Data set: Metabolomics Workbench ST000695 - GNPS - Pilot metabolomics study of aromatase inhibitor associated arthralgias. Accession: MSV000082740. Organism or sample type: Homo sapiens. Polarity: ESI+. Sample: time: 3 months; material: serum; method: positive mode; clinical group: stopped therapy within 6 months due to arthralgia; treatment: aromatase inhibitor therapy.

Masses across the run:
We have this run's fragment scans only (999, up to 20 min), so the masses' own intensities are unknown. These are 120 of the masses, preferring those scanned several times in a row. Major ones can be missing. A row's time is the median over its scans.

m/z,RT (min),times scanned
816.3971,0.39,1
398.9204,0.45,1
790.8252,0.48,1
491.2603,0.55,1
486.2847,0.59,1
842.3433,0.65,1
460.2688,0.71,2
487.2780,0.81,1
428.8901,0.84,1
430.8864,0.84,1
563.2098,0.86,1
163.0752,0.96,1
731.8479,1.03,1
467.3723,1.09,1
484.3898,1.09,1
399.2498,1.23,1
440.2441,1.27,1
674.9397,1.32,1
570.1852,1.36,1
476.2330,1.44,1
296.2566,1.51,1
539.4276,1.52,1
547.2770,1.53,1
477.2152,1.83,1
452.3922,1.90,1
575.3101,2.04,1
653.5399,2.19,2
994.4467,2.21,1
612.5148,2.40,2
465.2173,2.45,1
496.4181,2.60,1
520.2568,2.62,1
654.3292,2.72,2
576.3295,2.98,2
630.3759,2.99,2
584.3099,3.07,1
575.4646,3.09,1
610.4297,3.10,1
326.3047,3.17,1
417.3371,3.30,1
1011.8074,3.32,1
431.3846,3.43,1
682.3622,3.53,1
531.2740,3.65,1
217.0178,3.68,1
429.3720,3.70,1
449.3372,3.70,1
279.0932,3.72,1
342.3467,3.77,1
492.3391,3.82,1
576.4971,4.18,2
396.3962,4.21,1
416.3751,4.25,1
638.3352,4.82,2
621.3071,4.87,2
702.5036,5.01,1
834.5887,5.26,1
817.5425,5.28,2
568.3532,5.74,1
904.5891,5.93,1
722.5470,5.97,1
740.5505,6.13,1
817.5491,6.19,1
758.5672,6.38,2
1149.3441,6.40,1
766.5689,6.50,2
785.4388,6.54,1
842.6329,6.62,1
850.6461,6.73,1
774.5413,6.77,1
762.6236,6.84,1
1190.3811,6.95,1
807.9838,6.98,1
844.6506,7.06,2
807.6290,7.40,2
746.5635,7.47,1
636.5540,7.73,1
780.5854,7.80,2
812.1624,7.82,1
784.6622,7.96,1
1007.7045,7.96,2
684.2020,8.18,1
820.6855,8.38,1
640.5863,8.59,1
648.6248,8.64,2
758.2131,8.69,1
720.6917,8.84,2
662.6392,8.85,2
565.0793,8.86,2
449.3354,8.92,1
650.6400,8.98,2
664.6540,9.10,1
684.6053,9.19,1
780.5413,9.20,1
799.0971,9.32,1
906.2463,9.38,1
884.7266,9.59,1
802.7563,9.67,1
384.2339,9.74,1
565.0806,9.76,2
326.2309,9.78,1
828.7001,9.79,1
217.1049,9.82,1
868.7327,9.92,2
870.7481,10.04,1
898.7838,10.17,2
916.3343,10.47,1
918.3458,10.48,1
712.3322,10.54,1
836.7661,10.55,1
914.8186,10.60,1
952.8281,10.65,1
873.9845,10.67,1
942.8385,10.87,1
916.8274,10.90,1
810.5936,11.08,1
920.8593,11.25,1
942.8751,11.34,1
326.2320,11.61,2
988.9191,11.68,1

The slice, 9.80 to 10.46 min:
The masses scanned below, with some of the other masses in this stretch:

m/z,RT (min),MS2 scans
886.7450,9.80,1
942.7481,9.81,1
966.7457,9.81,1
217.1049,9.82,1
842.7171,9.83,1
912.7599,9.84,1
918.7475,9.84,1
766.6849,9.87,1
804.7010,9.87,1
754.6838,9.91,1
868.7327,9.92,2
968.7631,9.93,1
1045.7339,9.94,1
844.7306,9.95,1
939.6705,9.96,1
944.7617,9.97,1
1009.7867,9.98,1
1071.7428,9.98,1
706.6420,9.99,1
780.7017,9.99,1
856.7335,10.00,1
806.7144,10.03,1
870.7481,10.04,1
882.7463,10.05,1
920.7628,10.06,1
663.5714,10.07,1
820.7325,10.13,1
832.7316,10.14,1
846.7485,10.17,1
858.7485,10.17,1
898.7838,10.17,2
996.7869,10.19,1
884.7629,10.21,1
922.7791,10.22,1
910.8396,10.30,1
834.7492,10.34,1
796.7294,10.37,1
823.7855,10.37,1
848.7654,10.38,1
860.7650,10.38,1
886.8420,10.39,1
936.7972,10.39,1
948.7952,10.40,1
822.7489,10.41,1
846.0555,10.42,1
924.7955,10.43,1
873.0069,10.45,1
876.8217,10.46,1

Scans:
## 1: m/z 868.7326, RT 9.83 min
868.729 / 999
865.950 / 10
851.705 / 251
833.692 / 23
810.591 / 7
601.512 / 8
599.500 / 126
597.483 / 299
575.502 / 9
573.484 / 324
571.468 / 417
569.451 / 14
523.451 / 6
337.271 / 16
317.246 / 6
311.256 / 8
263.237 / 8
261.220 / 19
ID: Formula only (level 4): ion C55H98NO6+; adduct uncertain.
Peak formulas, by exact mass: 261.220 = C18H29O+; 571.468 = C37H63O4+; 573.484 = C37H65O4+; 597.483 = C39H65O4+; 599.500 = C39H67O4+

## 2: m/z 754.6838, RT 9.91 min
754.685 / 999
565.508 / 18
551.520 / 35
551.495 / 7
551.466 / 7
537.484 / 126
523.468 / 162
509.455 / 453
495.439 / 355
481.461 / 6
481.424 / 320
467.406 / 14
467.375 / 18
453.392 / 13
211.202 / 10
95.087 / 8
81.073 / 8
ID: Level 3: TG 43:0 | C46H88O6 | [M+NH4]+. Only the total of carbons and double bonds is known.
Peak formulas, by exact mass: 481.424 = C30H57O4+; 495.439 = C31H59O4+; 509.455 = C32H61O4+; 523.468 = C33H63O4+; 537.484 = C34H65O4+; 754.685 = precursor

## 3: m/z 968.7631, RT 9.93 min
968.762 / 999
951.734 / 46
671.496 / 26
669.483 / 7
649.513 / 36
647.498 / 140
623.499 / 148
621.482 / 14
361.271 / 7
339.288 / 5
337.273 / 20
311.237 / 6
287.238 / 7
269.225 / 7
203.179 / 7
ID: Composition C63H102NO6+; not identified further. Likely class: Glycerolipids.
Peak formulas, by exact mass: 203.179 = C15H23+; 269.225 = C20H29+; 287.238 = C20H31O+; 311.237 = C22H31O+; 337.273 = C21H37O3+; 361.271 = C23H37O3+; 623.499 = C41H67O4+; 669.483 = C45H65O4+; 968.762 = precursor

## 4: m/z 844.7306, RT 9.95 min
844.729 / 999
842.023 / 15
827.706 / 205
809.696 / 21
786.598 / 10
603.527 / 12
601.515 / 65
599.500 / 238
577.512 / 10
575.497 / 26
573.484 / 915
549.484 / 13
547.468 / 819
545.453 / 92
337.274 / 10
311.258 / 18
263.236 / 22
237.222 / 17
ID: Level 4: C53H98NO6+.
Peak formulas, by exact mass: 545.453 = C35H61O4+; 547.468 = C35H63O4+; 573.484 = C37H65O4+; 599.500 = C39H67O4+; 601.515 = C39H69O4+

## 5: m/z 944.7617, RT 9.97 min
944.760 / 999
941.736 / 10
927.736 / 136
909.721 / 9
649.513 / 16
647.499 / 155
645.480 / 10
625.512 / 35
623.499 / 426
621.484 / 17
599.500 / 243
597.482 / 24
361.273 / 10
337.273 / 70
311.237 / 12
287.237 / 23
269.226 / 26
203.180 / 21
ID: Precursor ion composition C61H102NO6+; no structure assigned.
Peak formulas, by exact mass: 203.180 = C15H23+; 269.226 = C20H29+; 287.237 = C20H31O+; 337.273 = C21H37O3+; 599.500 = C39H67O4+; 621.484 = C41H65O4+; 623.499 = C41H67O4+; 647.499 = C43H67O4+

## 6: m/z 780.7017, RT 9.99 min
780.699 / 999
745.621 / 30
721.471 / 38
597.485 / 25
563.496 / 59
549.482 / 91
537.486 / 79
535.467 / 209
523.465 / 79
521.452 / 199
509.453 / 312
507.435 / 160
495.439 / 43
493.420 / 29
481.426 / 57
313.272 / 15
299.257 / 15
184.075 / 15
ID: The ion is best explained as C48H94NO6+.
Peak formulas, by exact mass: 184.075 = C12H10NO+; 299.257 = C18H35O3+; 313.272 = C19H37O3+; 481.426 = C30H57O4+; 495.439 = C31H59O4+; 509.453 = C32H61O4+; 537.486 = C34H65O4+

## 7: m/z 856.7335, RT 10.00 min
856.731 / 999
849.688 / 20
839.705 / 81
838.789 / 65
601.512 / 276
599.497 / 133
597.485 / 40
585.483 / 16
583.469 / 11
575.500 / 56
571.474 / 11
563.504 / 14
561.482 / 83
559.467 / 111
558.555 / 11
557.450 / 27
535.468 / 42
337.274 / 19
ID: The ion is best explained as C54H98NO6+.
Peak formulas, by exact mass: 337.274 = C21H37O3+; 563.504 = C36H67O4+; 575.500 = C37H67O4+; 585.483 = C38H65O4+; 597.485 = C39H65O4+

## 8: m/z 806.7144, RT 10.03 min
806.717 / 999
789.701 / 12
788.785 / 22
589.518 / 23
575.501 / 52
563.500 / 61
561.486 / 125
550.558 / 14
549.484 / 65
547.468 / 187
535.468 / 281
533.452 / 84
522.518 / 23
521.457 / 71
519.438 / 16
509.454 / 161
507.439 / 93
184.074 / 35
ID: [M+NH4]+ of TG 47:2, C50H92O6 (rule-based lipid annotation).
Peak formulas, by exact mass: 507.439 = C32H59O4+; 509.454 = C32H61O4+; 519.438 = C33H59O4+; 521.457 = C33H61O4+; 533.452 = C34H61O4+; 535.468 = C34H63O4+; 547.468 = C35H63O4+; 549.484 = C35H65O4+; 550.558 = C36H72NO2+; 561.486 = C36H65O4+; 563.500 = C36H67O4+; 575.501 = C37H67O4+; 589.518 = C38H69O4+; 789.701 = C50H93O6+ (NH3 lost); 806.717 = precursor

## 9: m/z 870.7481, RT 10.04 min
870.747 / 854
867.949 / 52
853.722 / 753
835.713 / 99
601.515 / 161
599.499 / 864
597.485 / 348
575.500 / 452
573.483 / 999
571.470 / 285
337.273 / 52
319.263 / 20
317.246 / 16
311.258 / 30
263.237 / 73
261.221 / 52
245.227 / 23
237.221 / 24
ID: Composition C55H100NO6+; not identified further. Likely class: Glycerolipids.
Peak formulas, by exact mass: 261.221 = C18H29O+; 263.237 = C18H31O+; 337.273 = C21H37O3+; 571.470 = C37H63O4+; 573.483 = C37H65O4+; 575.500 = C37H67O4+; 597.485 = C39H65O4+; 599.499 = C39H67O4+; 601.515 = C39H69O4+; 835.713 = C55H95O5+ (H2O + NH3 lost); 870.747 = precursor

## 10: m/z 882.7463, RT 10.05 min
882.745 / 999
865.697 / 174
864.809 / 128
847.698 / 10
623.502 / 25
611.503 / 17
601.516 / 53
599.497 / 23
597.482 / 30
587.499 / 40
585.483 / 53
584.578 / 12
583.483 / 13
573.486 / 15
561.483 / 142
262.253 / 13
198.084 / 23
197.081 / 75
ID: The ion is best explained as C56H100NO6+.
Peak formulas, by exact mass: 197.081 = C10H13O4+; 262.253 = C18H32N+; 573.486 = C37H65O4+; 584.578 = C40H74NO+; 587.499 = C38H67O4+; 601.516 = C39H69O4+; 611.503 = C40H67O4+; 623.502 = C41H67O4+

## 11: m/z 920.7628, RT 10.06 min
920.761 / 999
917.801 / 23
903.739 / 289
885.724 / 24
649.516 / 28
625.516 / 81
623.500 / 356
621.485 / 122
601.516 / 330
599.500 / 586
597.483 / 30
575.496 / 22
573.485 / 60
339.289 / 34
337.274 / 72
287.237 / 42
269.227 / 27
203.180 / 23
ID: Level 3: TG 56:8 | C59H98O6 | [M+NH4]+.
Peak formulas, by exact mass: 269.227 = C20H29+; 287.237 = C20H31O+; 337.274 = C21H37O3+; 339.289 = C21H39O3+; 573.485 = C37H65O4+; 597.483 = C39H65O4+; 599.500 = C39H67O4+; 601.516 = C39H69O4+; 621.485 = C41H65O4+; 623.500 = C41H67O4+; 625.516 = C41H69O4+; 649.516 = C43H69O4+; 903.739 = C59H99O6+ (NH3 lost)

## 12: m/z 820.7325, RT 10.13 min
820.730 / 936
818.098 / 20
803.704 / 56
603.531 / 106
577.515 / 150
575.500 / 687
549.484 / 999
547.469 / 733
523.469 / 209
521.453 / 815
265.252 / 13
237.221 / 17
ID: triacylglycerol; TG 48:2; C51H94O6; [M+NH4]+. Only the total of carbons and double bonds is known.
Peak formulas, by exact mass: 521.453 = C33H61O4+; 523.469 = C33H63O4+; 547.469 = C35H63O4+; 549.484 = C35H65O4+; 575.500 = C37H67O4+; 577.515 = C37H69O4+; 603.531 = C39H71O4+

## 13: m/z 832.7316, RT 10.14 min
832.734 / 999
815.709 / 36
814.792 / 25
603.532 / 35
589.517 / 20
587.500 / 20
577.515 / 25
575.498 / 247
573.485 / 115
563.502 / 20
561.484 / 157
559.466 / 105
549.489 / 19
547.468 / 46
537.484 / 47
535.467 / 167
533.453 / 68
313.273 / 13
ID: Composition C52H98NO6+; not identified further. Likely class: Glycerolipids.
Peak formulas, by exact mass: 313.273 = C19H37O3+; 533.453 = C34H61O4+; 537.484 = C34H65O4+; 547.468 = C35H63O4+; 549.489 = C35H65O4+; 561.484 = C36H65O4+; 563.502 = C36H67O4+; 573.485 = C37H65O4+; 577.515 = C37H69O4+; 587.500 = C38H67O4+; 589.517 = C38H69O4+; 603.532 = C39H71O4+; 815.709 = C52H95O6+ (NH3 lost); 832.734 = precursor

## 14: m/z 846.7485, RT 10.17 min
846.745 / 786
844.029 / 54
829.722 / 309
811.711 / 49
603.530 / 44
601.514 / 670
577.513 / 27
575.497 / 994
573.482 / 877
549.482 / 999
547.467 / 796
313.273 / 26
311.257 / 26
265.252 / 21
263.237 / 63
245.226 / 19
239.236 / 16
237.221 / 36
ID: Precursor ion composition C53H100NO6+; no structure assigned.
Peak formulas, by exact mass: 263.237 = C18H31O+; 603.530 = C39H71O4+; 829.722 = C53H97O6+ (NH3 lost)

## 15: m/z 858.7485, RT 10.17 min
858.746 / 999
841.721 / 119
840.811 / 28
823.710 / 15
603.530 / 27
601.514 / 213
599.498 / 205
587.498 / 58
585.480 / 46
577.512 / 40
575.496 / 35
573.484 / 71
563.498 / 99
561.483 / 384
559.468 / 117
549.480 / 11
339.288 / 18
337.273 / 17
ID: The ion is best explained as C54H100NO6+.
Peak formulas, by exact mass: 337.273 = C21H37O3+; 339.288 = C21H39O3+; 559.468 = C36H63O4+; 573.484 = C37H65O4+; 603.530 = C39H71O4+

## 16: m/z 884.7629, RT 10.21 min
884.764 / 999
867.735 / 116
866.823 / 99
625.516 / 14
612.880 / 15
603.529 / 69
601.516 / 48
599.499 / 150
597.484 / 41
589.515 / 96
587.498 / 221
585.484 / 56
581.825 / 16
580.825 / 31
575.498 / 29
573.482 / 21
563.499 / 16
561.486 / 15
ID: Composition C56H102NO6+; not identified further. Likely class: Glycerolipids.
Peak formulas, by exact mass: 561.486 = C36H65O4+; 563.499 = C36H67O4+; 585.484 = C38H65O4+; 589.515 = C38H69O4+; 597.484 = C39H65O4+; 599.499 = C39H67O4+; 601.516 = C39H69O4+; 625.516 = C41H69O4+; 884.764 = precursor

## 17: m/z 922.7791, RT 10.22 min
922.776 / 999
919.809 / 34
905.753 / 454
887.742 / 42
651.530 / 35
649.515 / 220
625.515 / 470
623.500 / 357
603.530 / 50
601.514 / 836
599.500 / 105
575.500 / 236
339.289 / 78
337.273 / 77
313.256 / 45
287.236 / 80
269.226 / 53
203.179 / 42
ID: Level 4: C59H104NO6+.
Peak formulas, by exact mass: 203.179 = C15H23+; 269.226 = C20H29+; 287.236 = C20H31O+; 313.256 = C22H33O+; 337.273 = C21H37O3+; 339.289 = C21H39O3+; 575.500 = C37H67O4+; 599.500 = C39H67O4+; 603.530 = C39H71O4+; 623.500 = C41H67O4+; 625.515 = C41H69O4+; 649.515 = C43H69O4+; 651.530 = C43H71O4+

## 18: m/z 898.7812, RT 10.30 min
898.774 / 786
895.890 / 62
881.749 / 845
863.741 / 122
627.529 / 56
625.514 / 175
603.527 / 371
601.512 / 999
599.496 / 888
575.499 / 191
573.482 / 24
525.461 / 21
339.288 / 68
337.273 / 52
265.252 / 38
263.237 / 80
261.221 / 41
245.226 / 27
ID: Precursor ion composition C57H104NO6+; no structure assigned.
Peak formulas, by exact mass: 261.221 = C18H29O+; 263.237 = C18H31O+; 337.273 = C21H37O3+; 339.288 = C21H39O3+; 575.499 = C37H67O4+

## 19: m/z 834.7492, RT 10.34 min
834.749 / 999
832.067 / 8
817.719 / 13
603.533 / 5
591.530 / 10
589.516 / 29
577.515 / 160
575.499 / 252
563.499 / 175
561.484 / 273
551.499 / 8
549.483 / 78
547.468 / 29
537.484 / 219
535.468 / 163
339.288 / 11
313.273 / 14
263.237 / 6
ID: Lipid: TG 49:2 (C52H96O6, [M+NH4]+).
Peak formulas, by exact mass: 313.273 = C19H37O3+; 535.468 = C34H63O4+; 537.484 = C34H65O4+; 547.468 = C35H63O4+; 561.484 = C36H65O4+; 563.499 = C36H67O4+; 575.499 = C37H67O4+; 577.515 = C37H69O4+; 589.516 = C38H69O4+; 834.749 = precursor

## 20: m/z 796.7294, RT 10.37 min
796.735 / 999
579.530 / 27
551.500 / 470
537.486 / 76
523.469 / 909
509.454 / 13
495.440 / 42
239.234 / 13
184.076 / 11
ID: Ion C49H98NO6+, likely [M+NH4]+ of C49H94O6; structure open. Likely class: Glycerolipids.
Peak formulas, by exact mass: 495.440 = C31H59O4+; 523.469 = C33H63O4+; 537.486 = C34H65O4+; 551.500 = C35H67O4+; 796.735 = precursor

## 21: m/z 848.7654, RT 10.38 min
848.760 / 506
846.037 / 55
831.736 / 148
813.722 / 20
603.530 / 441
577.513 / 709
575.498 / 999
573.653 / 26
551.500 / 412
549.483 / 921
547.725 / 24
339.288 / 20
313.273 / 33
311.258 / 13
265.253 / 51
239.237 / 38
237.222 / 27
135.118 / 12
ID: The ion is best explained as C53H102NO6+.
Peak formulas, by exact mass: 265.253 = C18H33O+; 551.500 = C35H67O4+

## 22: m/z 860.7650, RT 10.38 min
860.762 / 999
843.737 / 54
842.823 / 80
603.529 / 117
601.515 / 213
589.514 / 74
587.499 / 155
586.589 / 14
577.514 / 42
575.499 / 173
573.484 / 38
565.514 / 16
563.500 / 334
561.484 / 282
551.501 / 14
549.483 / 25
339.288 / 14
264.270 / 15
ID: The ion is best explained as C54H102NO6+.
Peak formulas, by exact mass: 264.270 = C18H34N+; 339.288 = C21H39O3+; 551.501 = C35H67O4+; 561.484 = C36H65O4+; 563.500 = C36H67O4+; 573.484 = C37H65O4+; 575.499 = C37H67O4+; 586.589 = C40H76NO+; 587.499 = C38H67O4+; 601.515 = C39H69O4+

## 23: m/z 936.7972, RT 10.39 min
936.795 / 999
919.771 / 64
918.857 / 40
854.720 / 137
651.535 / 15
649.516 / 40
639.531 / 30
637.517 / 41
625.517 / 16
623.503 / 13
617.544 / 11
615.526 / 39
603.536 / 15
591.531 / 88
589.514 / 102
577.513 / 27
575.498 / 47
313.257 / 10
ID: Composition C60H106NO6+; not identified further. Likely class: Glycerolipids.
Peak formulas, by exact mass: 589.514 = C38H69O4+; 591.531 = C38H71O4+; 603.536 = C39H71O4+; 623.503 = C41H67O4+; 625.517 = C41H69O4+; 637.517 = C42H69O4+; 639.531 = C42H71O4+; 649.516 = C43H69O4+; 651.535 = C43H71O4+; 854.720 = C54H96NO6+ (C6H10 lost); 919.771 = C60H103O6+ (NH3 lost); 936.795 = precursor

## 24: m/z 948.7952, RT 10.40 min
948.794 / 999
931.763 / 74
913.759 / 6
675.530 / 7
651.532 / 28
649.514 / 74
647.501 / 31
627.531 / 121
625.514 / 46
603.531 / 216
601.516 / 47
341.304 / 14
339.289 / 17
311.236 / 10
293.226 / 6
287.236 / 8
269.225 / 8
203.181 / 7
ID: Composition C61H106NO6+; not identified further. Likely class: Glycerolipids.
Peak formulas, by exact mass: 311.236 = C22H31O+; 339.289 = C21H39O3+; 341.304 = C21H41O3+; 601.516 = C39H69O4+; 603.531 = C39H71O4+; 627.531 = C41H71O4+; 647.501 = C43H67O4+; 649.514 = C43H69O4+; 651.532 = C43H71O4+; 948.794 = precursor

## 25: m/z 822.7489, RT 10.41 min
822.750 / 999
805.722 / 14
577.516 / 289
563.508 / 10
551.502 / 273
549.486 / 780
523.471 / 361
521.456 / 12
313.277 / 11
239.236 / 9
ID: [M+NH4]+ of TG 48:1, C51H96O6 (rule-based lipid annotation).
Peak formulas, by exact mass: 523.471 = C33H63O4+; 549.486 = C35H65O4+; 551.502 = C35H67O4+; 577.516 = C37H69O4+; 822.750 = precursor

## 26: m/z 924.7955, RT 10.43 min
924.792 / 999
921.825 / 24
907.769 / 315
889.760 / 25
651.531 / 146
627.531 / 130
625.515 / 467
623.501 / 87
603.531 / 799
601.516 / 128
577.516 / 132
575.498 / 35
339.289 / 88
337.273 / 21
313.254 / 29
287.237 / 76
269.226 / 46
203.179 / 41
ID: Lipid: TG 56:6 (C59H102O6, [M+NH4]+).
Peak formulas, by exact mass: 203.179 = C15H23+; 269.226 = C20H29+; 287.237 = C20H31O+; 339.289 = C21H39O3+; 577.516 = C37H69O4+; 601.516 = C39H69O4+; 603.531 = C39H71O4+; 623.501 = C41H67O4+; 625.515 = C41H69O4+; 627.531 = C41H71O4+; 651.531 = C43H71O4+; 907.769 = C59H103O6+ (NH3 lost)

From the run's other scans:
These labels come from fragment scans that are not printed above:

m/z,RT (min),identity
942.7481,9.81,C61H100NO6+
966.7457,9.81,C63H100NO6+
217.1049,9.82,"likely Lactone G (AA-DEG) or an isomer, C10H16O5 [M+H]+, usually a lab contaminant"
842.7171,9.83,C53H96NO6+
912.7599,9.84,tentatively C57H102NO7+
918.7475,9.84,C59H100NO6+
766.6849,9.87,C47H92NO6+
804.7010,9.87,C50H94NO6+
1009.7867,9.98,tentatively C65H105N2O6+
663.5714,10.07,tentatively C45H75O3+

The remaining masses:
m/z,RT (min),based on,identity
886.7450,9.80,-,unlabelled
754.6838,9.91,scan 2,"TG 43:0, C46H88O6 [M+NH4]+"
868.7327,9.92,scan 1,C55H98NO6+
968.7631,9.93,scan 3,C63H102NO6+
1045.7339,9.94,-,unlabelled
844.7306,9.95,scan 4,C53H98NO6+
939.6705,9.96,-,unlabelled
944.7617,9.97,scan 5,C61H102NO6+
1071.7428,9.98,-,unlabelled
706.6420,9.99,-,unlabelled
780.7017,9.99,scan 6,C48H94NO6+
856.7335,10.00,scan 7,C54H98NO6+
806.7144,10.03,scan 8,"TG 47:2, C50H92O6 [M+NH4]+"
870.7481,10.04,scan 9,C55H100NO6+
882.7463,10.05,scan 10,C56H100NO6+
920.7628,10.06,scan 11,"TG 56:8, C59H98O6 [M+NH4]+"
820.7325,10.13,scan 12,"TG 48:2, C51H94O6 [M+NH4]+"
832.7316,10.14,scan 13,C52H98NO6+
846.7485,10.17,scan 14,C53H100NO6+
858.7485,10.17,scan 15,C54H100NO6+
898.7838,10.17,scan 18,C57H104NO6+
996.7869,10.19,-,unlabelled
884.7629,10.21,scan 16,C56H102NO6+
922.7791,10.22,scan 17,C59H104NO6+
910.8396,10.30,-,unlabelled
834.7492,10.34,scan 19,"TG 49:2, C52H96O6 [M+NH4]+"
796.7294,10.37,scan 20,probably C49H94O6 [M+NH4]+
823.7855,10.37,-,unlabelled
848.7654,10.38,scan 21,C53H102NO6+
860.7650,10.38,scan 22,C54H102NO6+
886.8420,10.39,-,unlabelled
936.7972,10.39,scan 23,C60H106NO6+
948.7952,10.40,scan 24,C61H106NO6+
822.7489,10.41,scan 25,"TG 48:1, C51H96O6 [M+NH4]+"
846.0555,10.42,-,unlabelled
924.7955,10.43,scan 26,"TG 56:6, C59H102O6 [M+NH4]+"
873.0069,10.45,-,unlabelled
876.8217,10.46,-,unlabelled